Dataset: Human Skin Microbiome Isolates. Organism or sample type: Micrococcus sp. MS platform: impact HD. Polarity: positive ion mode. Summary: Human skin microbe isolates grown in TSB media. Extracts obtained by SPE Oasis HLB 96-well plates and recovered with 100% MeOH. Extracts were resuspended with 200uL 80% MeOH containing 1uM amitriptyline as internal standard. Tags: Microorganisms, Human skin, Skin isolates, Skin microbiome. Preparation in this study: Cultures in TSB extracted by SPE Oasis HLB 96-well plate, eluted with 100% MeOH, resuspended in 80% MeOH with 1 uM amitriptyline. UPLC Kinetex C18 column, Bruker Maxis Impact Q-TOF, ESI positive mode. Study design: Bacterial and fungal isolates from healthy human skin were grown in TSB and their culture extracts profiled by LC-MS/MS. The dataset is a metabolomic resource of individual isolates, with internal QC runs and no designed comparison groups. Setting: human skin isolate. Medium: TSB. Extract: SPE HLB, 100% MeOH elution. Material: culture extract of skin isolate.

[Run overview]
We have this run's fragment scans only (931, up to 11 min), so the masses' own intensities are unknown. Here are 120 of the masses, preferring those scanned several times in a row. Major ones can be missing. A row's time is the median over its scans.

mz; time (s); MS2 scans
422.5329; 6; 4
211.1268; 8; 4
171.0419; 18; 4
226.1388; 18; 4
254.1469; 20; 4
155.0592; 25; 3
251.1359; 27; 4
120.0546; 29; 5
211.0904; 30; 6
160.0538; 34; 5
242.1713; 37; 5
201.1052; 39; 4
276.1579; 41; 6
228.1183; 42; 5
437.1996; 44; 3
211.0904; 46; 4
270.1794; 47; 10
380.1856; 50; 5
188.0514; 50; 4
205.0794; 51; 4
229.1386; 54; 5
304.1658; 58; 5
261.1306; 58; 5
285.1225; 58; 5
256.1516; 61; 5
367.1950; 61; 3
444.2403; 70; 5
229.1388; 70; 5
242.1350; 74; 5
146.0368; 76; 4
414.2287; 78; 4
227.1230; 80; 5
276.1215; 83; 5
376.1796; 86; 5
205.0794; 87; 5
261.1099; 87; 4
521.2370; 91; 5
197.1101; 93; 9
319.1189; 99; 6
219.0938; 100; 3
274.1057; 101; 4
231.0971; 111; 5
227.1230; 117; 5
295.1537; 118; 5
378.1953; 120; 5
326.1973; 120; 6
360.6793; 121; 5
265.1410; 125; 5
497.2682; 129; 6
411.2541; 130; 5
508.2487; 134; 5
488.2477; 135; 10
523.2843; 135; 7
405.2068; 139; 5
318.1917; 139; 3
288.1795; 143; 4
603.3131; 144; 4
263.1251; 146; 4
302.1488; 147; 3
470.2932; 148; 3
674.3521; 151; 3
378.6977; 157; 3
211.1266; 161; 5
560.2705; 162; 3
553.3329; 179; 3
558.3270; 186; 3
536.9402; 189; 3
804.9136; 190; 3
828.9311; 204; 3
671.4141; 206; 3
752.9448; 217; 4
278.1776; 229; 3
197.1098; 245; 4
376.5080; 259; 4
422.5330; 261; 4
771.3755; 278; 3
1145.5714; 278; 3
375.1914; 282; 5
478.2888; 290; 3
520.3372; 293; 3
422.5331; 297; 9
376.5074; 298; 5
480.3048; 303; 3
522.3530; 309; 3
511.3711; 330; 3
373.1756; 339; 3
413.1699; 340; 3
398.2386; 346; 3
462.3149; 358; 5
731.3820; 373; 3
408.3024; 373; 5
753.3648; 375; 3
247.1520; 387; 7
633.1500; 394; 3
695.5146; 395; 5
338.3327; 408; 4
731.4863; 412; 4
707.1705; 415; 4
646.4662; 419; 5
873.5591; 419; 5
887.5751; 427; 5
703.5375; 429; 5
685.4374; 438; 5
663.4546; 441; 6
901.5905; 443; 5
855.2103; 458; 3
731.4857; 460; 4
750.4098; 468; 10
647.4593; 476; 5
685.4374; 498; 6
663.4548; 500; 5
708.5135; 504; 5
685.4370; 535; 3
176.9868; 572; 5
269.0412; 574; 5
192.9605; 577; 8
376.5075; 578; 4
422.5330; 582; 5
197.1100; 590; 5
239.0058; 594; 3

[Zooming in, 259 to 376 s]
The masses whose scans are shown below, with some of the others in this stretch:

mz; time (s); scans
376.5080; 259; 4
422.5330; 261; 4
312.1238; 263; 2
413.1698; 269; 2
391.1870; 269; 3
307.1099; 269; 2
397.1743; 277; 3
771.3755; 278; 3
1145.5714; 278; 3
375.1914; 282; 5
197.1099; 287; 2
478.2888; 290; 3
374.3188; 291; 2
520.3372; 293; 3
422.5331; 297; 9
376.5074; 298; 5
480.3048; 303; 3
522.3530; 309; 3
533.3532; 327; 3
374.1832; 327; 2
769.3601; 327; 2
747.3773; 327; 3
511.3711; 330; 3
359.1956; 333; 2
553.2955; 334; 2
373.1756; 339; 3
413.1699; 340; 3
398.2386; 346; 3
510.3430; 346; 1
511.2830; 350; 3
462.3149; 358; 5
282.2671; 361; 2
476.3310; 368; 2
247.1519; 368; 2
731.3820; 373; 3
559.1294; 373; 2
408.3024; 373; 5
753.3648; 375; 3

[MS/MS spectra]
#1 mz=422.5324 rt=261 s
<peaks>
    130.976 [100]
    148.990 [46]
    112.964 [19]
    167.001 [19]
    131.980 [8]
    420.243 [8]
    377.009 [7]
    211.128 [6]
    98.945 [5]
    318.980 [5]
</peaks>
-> Reads as inorganic or metal-containing ion.

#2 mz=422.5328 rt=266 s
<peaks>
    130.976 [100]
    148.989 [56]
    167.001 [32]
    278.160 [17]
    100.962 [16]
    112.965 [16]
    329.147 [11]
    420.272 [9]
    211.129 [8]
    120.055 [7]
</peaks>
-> Reads as inorganic or metal-containing ion.

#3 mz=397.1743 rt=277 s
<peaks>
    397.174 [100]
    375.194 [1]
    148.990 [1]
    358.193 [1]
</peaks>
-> Tentative composition C20H26N2NaO5+. A better scan would help confirm this.

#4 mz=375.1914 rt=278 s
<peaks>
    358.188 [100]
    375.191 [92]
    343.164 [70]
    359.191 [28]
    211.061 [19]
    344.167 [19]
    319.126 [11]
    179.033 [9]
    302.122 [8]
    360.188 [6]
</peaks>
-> Tentative composition C20H27N2O5+. This ion alone may not settle the call.

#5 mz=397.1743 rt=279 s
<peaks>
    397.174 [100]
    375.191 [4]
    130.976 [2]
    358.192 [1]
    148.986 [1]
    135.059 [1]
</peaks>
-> Tentative composition C20H26N2NaO5+. A better scan would help confirm this.

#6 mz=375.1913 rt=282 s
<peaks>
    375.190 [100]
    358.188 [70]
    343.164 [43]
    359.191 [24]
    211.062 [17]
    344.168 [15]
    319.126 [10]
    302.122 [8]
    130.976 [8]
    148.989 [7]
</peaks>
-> Tentative composition C20H27N2O5+. This ion alone may not settle the call.
Peak assignments: 211.062 C13H9NO2+•; 343.164 C19H23N2O4+ (CH4O lost); 358.188 C20H26N2O4+•; 375.190 precursor

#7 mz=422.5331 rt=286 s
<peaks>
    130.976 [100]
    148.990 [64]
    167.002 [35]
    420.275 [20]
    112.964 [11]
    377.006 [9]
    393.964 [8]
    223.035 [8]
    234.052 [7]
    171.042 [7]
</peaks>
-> Reads as inorganic or metal-containing ion.

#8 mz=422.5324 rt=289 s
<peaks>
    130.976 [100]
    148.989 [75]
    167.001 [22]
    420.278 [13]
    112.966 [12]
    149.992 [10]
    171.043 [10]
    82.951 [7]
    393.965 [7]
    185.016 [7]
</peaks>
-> Reads as inorganic or metal-containing ion.

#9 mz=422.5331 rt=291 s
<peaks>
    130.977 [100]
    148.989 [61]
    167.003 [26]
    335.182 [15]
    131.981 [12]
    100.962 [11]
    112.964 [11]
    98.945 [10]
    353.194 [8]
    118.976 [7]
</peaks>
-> Reads as inorganic or metal-containing ion.

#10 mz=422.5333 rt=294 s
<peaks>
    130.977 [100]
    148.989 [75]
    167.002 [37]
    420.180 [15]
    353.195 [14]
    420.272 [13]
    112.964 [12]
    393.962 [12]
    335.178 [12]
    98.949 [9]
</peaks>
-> Reads as inorganic or metal-containing ion.

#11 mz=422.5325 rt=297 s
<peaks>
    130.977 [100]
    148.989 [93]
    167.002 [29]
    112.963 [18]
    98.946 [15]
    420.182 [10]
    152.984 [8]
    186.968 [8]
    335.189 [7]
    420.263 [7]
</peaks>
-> Reads as inorganic or metal-containing ion.

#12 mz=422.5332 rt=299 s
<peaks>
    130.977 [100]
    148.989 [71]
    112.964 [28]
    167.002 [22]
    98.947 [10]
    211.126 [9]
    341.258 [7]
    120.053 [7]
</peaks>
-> Reads as inorganic or metal-containing ion.

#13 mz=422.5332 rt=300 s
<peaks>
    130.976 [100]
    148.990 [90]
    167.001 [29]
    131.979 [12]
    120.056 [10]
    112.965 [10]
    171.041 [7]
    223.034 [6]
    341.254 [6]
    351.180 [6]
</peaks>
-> Reads as inorganic or metal-containing ion.

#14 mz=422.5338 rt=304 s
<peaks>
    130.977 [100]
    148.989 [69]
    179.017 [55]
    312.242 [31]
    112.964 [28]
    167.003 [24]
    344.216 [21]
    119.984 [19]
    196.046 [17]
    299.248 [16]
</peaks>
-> Reads as inorganic or metal-containing ion. A better scan would help confirm this.

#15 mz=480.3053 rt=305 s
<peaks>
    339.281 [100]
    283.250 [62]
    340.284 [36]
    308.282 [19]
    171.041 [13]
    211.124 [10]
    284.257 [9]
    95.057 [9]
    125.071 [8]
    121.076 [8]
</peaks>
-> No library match. No formula scored well. By mass alone: 125.071 C6H9N2O+, 121.076 C7H9N2+.

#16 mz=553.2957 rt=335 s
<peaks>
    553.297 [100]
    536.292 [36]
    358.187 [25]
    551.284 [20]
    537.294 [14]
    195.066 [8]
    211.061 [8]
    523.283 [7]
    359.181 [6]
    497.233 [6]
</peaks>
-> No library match. No formula scored well. Neutral losses: CH2O to 523.283, C4H8 to 497.233.

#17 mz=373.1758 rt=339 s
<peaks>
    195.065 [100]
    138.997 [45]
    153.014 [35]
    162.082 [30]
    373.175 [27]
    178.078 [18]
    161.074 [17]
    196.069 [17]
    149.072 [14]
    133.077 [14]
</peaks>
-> Tentative composition C20H25N2O5+. This ion alone may not settle the call.

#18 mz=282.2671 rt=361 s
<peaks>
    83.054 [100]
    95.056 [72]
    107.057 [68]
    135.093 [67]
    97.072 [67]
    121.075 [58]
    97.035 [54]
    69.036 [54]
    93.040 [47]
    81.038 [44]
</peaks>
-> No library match. No formula scored well.

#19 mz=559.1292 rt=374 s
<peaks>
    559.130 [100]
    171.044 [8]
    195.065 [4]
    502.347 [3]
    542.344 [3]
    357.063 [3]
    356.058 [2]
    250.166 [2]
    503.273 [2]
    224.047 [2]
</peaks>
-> Tentative composition C26H25ClN6NaO3S+. A better scan would help confirm this.
Peak assignments: 250.166 C12H20N5O+; 559.130 precursor
Ranked candidates for C26H25ClN6O3S [M+Na]+: N#CCCN(C1CCCC1)S(=O)(=O)c1ccc(Nc2ncc3c(n2)-c2ccc(Cl)cc2NC(=O)C3)cc1: 0.08; [C-]#[N+]CCN(C1CCCC1)S(=O)(=O)c1ccc(Nc2ncc3c(n2)-c2ccc(Cl)cc2NC(=O)C3)cc1: 0.03; other: 0.89

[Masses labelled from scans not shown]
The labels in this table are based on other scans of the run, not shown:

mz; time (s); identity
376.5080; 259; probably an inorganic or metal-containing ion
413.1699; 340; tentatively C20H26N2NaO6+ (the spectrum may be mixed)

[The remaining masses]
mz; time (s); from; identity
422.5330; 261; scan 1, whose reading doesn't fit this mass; not assigned
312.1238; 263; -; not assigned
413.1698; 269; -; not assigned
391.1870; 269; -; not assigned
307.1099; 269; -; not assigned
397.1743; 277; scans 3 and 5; tentatively C20H26N2NaO5+
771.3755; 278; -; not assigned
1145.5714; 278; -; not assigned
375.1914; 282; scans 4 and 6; tentatively C20H27N2O5+
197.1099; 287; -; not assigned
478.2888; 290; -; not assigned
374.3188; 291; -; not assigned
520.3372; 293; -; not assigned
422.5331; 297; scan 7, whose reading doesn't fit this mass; not assigned
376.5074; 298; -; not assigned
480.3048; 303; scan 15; not assigned
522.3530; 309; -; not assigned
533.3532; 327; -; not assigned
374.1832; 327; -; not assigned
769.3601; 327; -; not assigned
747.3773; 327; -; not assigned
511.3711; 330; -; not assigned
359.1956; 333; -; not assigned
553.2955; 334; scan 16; not assigned
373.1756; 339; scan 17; tentatively C20H25N2O5+
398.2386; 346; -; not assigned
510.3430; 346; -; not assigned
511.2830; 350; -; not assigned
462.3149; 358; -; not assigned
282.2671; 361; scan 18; not assigned
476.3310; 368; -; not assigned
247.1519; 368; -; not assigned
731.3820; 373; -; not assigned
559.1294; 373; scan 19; tentatively C26H25ClN6NaO3S+
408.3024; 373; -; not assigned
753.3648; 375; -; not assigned